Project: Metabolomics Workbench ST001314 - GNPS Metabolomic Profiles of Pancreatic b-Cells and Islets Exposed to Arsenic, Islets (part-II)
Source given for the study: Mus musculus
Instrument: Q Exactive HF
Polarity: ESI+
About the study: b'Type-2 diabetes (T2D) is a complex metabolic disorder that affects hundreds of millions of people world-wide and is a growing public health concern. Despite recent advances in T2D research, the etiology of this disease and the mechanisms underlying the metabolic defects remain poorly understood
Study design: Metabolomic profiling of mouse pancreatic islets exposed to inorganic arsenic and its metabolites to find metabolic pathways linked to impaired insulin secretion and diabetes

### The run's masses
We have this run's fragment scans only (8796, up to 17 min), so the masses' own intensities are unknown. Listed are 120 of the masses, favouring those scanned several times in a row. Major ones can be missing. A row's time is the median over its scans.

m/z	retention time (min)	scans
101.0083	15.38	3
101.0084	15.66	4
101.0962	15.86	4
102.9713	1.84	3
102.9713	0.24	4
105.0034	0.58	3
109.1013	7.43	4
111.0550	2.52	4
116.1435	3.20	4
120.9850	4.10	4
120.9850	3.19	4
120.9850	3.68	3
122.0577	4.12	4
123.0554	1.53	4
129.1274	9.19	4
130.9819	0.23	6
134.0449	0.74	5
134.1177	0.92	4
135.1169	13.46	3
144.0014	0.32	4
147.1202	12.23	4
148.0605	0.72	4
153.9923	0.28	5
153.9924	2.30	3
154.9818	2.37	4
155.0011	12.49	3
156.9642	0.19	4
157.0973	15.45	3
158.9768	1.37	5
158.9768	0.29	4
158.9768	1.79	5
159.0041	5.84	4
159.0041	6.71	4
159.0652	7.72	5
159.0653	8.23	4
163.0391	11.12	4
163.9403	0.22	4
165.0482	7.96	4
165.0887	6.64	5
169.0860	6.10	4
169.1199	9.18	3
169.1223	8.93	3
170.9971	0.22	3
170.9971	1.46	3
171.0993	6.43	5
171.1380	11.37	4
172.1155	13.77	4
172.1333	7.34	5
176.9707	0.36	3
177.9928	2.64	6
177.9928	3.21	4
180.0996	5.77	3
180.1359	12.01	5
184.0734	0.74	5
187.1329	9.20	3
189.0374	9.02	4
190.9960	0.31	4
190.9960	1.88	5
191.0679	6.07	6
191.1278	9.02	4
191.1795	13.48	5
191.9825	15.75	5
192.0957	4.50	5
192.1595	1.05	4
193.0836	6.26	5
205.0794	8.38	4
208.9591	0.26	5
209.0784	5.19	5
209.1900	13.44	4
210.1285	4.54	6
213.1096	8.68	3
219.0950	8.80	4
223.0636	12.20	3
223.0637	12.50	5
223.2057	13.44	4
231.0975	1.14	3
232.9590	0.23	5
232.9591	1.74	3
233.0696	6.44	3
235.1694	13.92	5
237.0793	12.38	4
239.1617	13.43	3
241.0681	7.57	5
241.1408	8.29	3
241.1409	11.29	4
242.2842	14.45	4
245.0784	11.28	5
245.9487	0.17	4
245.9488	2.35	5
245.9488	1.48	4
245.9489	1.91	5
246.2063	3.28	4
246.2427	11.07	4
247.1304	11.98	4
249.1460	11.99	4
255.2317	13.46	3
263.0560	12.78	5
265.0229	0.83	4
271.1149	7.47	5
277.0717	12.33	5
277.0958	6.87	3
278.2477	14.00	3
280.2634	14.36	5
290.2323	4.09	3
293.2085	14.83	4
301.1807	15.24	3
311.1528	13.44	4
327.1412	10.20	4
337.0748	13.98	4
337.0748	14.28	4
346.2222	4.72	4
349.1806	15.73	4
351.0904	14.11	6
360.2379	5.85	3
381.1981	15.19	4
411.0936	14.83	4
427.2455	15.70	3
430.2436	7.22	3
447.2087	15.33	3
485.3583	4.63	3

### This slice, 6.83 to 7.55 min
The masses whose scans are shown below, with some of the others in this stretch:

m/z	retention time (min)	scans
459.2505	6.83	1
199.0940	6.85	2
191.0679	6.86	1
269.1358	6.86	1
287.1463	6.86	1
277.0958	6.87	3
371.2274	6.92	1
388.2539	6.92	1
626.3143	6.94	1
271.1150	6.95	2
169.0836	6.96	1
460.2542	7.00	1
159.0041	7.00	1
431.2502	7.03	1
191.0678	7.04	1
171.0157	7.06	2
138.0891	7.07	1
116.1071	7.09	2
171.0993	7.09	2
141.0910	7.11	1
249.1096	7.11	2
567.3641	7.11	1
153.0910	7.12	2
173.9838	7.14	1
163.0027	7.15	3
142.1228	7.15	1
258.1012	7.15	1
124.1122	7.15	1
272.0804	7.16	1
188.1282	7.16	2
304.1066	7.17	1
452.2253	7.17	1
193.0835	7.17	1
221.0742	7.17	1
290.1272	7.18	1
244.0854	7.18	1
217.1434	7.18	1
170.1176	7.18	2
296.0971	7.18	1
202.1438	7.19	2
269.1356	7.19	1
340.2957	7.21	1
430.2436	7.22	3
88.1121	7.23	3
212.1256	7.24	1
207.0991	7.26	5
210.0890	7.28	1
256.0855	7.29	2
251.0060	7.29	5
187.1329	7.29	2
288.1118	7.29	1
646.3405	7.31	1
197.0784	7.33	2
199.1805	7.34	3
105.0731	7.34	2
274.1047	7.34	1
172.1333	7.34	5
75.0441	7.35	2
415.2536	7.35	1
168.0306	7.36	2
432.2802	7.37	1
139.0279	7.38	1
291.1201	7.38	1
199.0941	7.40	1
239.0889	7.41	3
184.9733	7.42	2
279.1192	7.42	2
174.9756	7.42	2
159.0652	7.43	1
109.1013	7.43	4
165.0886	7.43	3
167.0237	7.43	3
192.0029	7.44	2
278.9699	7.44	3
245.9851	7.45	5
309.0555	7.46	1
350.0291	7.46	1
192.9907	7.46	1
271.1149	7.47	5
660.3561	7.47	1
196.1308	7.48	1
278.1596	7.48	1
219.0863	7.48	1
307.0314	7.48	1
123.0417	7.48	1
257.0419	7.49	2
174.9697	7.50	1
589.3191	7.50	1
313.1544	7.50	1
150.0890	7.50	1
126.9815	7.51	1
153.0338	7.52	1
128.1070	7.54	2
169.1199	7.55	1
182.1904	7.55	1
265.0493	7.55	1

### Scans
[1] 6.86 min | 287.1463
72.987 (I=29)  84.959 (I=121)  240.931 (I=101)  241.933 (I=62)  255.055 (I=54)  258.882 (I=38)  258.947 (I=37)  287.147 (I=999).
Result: Ion formula probably C12H24NaO6+. This ion alone may not settle the call.

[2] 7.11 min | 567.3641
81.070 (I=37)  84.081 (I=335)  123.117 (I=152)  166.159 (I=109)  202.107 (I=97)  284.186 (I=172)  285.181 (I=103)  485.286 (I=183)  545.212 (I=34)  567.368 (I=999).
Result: The ion at 284.186 would be the monomer if this is a proton-bound dimer. Candidate ion formulas, none certain: C30H51N2O8+, score 0.30.

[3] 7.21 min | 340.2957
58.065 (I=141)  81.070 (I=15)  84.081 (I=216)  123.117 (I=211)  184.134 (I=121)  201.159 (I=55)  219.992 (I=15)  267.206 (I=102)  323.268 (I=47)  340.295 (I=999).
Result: Ion C19H38N3O2+, likely [M+H]+ of C19H37N3O2; structure open.
Ranked candidates for C19H37N3O2 [M+H]+: CC1(C)CC(NC(=O)CCCCCCCCC(N)=O)CC(C)(C)N1 (in silico): 17%; none of these: 83%
Fragment ions: 58.065 C3H8N+; 81.070 C6H9+; 84.081 C5H10N+; 123.117 C9H15+; 184.134 C10H18NO2+; 201.159 C10H21N2O2+; 267.206 C15H27N2O2+; 340.295 C19H38N3O2+ precursor

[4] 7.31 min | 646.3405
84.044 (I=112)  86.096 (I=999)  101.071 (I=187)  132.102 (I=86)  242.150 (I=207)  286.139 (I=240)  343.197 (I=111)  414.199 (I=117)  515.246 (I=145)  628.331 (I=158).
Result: Ion C27H48N7O11+, likely [M+H]+ of C27H47N7O11; structure open.
Fragment ions: 84.044 C4H6NO+; 86.096 C5H12N+; 101.071 C4H9N2O+; 132.102 C6H14NO2+; 242.150 C11H20N3O3+; 286.139 C12H20N3O5+; 343.197 C15H27N4O5+; 414.199 C17H28N5O7+; 515.246 C21H35N6O9+

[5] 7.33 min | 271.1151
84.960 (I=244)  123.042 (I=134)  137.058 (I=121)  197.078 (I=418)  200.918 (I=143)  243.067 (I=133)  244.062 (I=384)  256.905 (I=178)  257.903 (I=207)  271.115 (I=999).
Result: Ion formula probably C11H20NaO6+. This spectrum alone may not be enough to confirm it.

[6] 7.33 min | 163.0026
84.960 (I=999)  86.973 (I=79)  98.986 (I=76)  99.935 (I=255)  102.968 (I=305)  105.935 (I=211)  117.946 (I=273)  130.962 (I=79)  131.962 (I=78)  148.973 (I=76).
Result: Reads as inorganic or metal-containing ion.

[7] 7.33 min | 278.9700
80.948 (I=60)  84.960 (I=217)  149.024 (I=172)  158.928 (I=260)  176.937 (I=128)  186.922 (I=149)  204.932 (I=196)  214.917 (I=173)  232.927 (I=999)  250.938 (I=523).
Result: Reads as inorganic or metal-containing ion.

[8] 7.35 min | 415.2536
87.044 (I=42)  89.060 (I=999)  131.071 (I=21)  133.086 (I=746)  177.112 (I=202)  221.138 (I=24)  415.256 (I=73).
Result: Neutral formula C18H38O10 ([M+H]+); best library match Nonaethylene glycol, SMILES OCCOCCOCCOCCOCCOCCOCCOCCOCCO. (Organic oxygen compounds / Organooxygen compounds).
Fragment ions: 87.044 C4H7O2+; 89.060 C4H9O2+ from *CCOCCO; 131.071 C6H11O3+; 133.086 C6H13O3+ from *CCOCCOCCO; 177.112 C8H17O4+ from *CCOCCOCCOCCO; 221.138 C10H21O5+ from *CCOCCOCCOCCOCCO; 415.256 C18H39O10+ precursor

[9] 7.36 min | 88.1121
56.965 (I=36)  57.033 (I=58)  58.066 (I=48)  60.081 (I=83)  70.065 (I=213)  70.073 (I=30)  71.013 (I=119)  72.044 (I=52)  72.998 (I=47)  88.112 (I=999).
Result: Ion C5H14N+, likely [M+H]+ of C5H13N; structure open.

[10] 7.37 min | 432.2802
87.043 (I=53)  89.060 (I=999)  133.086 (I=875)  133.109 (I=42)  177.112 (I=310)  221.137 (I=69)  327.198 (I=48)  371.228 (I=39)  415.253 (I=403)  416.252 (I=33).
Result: Appears at about the same time as scan 8, and the two masses fit one molecule, C18H38O10, as [M+H]+ there and [M+NH4]+ here. [M+NH4]+ of C18H38O10, probably Nonaethylene glycol, OCCOCCOCCOCCOCCOCCOCCOCCOCCO. Class: Organooxygen compounds.
Ranked candidates for C18H38O10 [M+NH4]+: Nonaethylene glycol, OCCOCCOCCOCCOCCOCCOCCOCCOCCO: 88%; none of these: 12%
Fragment ions: 87.043 C4H7O2+; 89.060 C4H9O2+ from *CCOCCO; 133.086 C6H13O3+ from *CCOCCOCCO; 177.112 C8H17O4+ from *CCOCCOCCOCCO; 415.253 C18H39O10+

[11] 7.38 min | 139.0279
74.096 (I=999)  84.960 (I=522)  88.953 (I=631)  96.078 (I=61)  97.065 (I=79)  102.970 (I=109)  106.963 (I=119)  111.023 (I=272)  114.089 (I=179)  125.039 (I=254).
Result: No confident match or formula.

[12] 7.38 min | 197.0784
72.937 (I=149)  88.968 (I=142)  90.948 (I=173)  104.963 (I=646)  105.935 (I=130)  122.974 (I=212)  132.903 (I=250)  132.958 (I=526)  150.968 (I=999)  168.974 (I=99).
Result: Reads as inorganic or metal-containing ion.

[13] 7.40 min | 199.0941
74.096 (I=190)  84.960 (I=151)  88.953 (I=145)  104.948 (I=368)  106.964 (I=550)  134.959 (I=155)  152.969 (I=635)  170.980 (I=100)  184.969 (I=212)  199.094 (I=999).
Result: Unknown.

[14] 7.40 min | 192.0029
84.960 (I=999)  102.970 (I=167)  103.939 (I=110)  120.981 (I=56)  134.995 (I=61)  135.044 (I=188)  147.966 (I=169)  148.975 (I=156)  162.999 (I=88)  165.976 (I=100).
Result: Reads as inorganic or metal-containing ion.

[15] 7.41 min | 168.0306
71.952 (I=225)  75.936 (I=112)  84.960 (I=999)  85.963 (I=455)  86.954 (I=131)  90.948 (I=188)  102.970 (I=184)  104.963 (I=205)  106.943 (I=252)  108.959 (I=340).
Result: Reads as inorganic or metal-containing ion.

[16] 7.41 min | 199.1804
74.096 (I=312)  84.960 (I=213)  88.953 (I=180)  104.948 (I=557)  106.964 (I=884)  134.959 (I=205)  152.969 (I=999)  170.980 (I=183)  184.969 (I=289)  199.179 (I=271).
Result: Reads as inorganic or metal-containing ion.

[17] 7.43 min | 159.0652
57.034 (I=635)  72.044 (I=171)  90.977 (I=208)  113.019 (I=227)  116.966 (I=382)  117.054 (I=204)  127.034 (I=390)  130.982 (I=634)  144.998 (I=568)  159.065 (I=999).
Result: The ion is C7H11O4+. A better scan would help confirm this.

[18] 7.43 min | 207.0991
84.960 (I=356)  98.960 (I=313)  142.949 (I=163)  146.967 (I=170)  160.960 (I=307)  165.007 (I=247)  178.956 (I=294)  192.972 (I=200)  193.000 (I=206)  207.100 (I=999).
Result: Ion formula probably C10H16NaO3+. This ion alone may not settle the call. Some main peaks are unassigned, so the spectrum may be mixed.

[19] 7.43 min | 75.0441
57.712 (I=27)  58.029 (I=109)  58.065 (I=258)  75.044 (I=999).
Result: Ion C3H7O2+, likely [M+H]+ of C3H6O2; structure open.

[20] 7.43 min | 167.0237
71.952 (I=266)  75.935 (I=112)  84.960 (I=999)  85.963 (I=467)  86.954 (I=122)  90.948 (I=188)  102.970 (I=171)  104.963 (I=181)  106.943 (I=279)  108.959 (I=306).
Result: Reads as inorganic or metal-containing ion.

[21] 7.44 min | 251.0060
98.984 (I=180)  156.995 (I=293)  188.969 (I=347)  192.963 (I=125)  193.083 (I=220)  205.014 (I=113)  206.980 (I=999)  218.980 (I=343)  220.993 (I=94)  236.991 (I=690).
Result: Reads as inorganic or metal-containing ion.

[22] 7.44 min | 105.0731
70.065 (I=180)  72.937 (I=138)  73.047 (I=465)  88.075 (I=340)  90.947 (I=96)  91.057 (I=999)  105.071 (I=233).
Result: Mass differences fit CH4O to 73.047.

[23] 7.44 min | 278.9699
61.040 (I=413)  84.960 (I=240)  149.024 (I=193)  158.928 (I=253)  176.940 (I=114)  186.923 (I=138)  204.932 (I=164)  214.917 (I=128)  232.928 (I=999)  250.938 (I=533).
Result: Reads as inorganic or metal-containing ion.

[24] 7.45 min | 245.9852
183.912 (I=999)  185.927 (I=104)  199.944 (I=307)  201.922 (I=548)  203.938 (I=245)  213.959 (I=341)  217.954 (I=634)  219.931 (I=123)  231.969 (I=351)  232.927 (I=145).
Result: Reads as inorganic or metal-containing ion.

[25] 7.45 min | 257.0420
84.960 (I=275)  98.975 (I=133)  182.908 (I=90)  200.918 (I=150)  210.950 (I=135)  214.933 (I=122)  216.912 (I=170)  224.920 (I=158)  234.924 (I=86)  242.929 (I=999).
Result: The ion is C9H14KO6+. This ion alone may not settle the call. Some main peaks are unassigned, so the spectrum may be mixed.

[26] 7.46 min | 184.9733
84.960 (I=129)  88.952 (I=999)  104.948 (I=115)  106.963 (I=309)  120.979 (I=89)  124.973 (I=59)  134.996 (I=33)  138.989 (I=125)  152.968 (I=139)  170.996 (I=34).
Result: Reads as inorganic or metal-containing ion.

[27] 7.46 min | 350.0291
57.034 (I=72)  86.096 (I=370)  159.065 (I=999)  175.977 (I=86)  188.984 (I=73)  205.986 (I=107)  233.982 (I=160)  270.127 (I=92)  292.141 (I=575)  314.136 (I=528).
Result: Unknown.

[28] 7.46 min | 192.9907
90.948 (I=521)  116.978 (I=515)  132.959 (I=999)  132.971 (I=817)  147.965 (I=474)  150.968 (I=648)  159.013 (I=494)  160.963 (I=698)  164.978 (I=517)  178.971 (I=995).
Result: Reads as inorganic or metal-containing ion.

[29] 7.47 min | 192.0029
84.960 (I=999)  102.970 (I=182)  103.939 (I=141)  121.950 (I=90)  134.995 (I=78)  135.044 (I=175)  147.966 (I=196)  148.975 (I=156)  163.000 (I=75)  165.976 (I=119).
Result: Reads as inorganic or metal-containing ion.

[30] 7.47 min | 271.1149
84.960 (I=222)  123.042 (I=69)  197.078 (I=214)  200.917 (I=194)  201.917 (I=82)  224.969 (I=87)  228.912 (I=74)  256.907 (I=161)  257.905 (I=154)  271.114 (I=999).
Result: The ion is C11H20NaO6+. This ion alone may not settle the call.

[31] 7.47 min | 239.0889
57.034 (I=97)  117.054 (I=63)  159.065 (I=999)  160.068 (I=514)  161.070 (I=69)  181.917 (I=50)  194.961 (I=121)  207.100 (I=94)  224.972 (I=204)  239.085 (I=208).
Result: Ion formula probably C10H16NaO5+. This spectrum alone may not be enough to confirm it.
Fragment ions: 57.034 C3H5O+; 117.054 C5H9O3+; 159.065 C7H11O4+

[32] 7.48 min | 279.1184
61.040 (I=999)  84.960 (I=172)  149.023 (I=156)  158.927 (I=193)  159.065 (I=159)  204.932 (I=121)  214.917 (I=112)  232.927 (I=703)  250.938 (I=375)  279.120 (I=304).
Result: Unassigned.

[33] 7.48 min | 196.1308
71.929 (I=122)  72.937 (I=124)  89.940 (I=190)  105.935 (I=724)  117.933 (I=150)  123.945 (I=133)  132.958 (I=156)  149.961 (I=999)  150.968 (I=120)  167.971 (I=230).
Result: Reads as inorganic or metal-containing ion.

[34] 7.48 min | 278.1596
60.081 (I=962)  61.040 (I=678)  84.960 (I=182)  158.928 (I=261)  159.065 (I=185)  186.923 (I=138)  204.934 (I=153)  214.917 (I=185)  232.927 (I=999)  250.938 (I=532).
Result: No confident match or formula.

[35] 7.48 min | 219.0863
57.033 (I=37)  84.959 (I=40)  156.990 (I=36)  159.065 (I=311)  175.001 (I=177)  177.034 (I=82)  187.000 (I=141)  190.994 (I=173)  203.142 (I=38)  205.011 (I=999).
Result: The ion is C9H15O6+. Some main peaks are unassigned, so the spectrum may be mixed.

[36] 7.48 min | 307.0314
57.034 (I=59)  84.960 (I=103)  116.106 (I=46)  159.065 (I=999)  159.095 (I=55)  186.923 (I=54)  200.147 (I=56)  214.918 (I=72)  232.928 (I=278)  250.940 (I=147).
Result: Unknown.

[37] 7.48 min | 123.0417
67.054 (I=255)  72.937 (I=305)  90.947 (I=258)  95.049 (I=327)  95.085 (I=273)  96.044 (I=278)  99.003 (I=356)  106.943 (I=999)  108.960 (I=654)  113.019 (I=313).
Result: No confident match or formula.

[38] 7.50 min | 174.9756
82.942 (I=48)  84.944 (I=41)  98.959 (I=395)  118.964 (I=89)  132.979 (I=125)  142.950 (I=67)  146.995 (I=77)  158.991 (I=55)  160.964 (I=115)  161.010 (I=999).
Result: Reads as inorganic or metal-containing ion.

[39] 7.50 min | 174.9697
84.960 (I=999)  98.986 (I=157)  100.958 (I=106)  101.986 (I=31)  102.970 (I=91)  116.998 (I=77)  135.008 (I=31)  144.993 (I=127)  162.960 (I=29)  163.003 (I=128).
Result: Reads as inorganic or metal-containing ion.

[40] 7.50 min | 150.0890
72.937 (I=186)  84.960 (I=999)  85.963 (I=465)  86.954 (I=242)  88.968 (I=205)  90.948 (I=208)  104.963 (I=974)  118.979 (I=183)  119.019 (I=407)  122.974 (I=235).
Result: Ion formula probably C7H13NNaO+. This ion alone may not settle the call. Some main peaks are unassigned, so the spectrum may be mixed.

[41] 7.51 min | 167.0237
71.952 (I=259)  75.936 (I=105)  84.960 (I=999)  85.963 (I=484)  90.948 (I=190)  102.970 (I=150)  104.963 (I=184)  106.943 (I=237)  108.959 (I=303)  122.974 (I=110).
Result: Reads as inorganic or metal-containing ion.

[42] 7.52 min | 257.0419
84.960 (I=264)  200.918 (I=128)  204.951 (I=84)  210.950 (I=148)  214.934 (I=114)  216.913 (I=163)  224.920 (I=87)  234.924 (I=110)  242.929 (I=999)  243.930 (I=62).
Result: Ion formula probably C9H14KO6+. This ion alone may not settle the call. Some main peaks are unassigned, so the spectrum may be mixed.

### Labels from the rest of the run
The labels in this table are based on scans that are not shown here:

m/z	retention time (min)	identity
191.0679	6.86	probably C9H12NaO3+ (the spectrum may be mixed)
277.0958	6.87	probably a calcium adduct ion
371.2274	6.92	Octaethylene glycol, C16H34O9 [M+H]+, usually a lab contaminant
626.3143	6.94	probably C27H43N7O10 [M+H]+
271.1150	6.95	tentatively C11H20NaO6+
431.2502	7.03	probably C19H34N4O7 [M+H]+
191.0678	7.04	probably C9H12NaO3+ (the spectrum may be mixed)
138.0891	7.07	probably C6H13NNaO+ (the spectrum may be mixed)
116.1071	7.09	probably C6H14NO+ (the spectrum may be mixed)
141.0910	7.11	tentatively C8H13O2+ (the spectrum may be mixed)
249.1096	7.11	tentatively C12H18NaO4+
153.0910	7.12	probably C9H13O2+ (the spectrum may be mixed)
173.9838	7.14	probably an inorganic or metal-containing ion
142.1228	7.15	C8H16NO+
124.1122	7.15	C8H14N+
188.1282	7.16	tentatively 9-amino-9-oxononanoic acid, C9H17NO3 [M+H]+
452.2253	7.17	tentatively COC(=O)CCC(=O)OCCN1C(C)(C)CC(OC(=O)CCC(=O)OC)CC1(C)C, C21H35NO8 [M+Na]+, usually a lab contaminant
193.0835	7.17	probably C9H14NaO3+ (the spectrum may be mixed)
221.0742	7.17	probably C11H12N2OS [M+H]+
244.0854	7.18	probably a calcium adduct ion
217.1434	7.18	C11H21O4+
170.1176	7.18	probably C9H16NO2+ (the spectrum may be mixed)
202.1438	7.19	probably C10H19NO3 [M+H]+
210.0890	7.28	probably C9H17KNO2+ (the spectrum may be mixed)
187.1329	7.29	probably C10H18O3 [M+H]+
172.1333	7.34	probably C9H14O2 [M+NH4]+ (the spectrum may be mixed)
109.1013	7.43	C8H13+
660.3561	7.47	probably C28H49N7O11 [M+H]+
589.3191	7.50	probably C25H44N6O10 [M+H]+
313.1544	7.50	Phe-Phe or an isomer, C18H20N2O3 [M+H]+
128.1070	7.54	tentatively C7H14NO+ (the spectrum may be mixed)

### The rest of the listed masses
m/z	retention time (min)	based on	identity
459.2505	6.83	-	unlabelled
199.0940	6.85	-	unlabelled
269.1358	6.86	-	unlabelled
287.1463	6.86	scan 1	tentatively C12H24NaO6+
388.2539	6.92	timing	probably [M+NH4]+ of the molecule that gives 371.2274 (Octaethylene glycol), usually a lab contaminant
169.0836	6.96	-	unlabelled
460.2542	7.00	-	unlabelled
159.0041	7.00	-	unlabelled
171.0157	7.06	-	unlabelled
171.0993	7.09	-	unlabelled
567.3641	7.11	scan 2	unlabelled
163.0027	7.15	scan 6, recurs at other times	probably an inorganic or metal-containing ion (perhaps background, or a peak's tail)
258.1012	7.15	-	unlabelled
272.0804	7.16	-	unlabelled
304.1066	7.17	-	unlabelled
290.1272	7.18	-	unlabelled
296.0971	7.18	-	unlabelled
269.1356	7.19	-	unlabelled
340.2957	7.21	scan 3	probably C19H37N3O2 [M+H]+
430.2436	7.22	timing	probably [M+H]+ of the molecule that gives 452.2253 (C21H35NO8), usually a lab contaminant
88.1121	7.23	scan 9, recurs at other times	probably C5H13N [M+H]+ (perhaps background, or a peak's tail)
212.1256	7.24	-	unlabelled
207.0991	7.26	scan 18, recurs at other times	tentatively C10H16NaO3+ (the spectrum may be mixed) (perhaps background, or a peak's tail)
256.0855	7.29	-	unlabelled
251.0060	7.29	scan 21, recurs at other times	probably an inorganic or metal-containing ion (perhaps background, or a peak's tail)
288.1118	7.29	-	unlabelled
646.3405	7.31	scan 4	probably C27H47N7O11 [M+H]+
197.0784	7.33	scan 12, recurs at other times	probably an inorganic or metal-containing ion (perhaps background, or a peak's tail)
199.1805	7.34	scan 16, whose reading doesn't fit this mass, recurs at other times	unlabelled (perhaps background, or a peak's tail)
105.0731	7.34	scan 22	unlabelled
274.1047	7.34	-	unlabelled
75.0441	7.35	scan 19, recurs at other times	probably C3H6O2 [M+H]+ (perhaps background, or a peak's tail)
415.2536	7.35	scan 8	putatively Nonaethylene glycol, C18H38O10 [M+H]+, usually a lab contaminant
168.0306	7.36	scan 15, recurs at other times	probably an inorganic or metal-containing ion (perhaps background, or a peak's tail)
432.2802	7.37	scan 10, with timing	probably [M+NH4]+ of the molecule that gives 415.2536 (putatively Nonaethylene glycol), usually a lab contaminant
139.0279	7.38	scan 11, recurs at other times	unlabelled (perhaps background, or a peak's tail)
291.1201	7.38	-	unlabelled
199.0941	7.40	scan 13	unlabelled
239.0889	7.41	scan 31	tentatively C10H16NaO5+
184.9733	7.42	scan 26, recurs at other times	probably an inorganic or metal-containing ion (perhaps background, or a peak's tail)
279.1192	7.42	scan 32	unlabelled
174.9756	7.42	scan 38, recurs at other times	probably an inorganic or metal-containing ion (perhaps background, or a peak's tail)
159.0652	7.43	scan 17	probably C7H11O4+
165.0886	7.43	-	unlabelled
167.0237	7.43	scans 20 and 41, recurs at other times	probably an inorganic or metal-containing ion (perhaps background, or a peak's tail)
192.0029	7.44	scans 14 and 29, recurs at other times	probably an inorganic or metal-containing ion (perhaps background, or a peak's tail)
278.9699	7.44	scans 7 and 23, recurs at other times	probably an inorganic or metal-containing ion (perhaps background, or a peak's tail)
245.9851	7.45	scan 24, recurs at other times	probably an inorganic or metal-containing ion (perhaps background, or a peak's tail)
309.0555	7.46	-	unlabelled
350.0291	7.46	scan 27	unlabelled
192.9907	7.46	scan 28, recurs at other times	probably an inorganic or metal-containing ion (perhaps background, or a peak's tail)
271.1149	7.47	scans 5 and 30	tentatively C11H20NaO6+
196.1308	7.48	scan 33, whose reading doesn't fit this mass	unlabelled
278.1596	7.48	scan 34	unlabelled
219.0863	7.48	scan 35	probably C9H15O6+ (the spectrum may be mixed)
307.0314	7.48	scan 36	unlabelled
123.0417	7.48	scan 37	unlabelled
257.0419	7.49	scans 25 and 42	probably C9H14KO6+ (the spectrum may be mixed)
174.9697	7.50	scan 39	probably an inorganic or metal-containing ion
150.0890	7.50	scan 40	tentatively C7H13NNaO+ (the spectrum may be mixed)
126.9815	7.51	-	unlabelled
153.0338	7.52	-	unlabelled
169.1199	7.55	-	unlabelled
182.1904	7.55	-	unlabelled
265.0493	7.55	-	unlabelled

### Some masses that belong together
- At 6.92 min, 2 masses probably come from one molecule, Octaethylene glycol (C16H34O9), usually a lab contaminant: 371.2274 [M+H]+ and 388.2539 [M+NH4]+.
- At 7.17 min, 2 masses probably come from one molecule, tentatively COC(=O)CCC(=O)OCCN1C(C)(C)CC(OC(=O)CCC(=O)OC)CC1(C)C (C21H35NO8), usually a lab contaminant: 452.2253 [M+Na]+ and 430.2436 [M+H]+.
- At 7.35 min, 2 masses probably come from one molecule, putatively Nonaethylene glycol (C18H38O10), usually a lab contaminant: 415.2536 [M+H]+ and 432.2802 [M+NH4]+.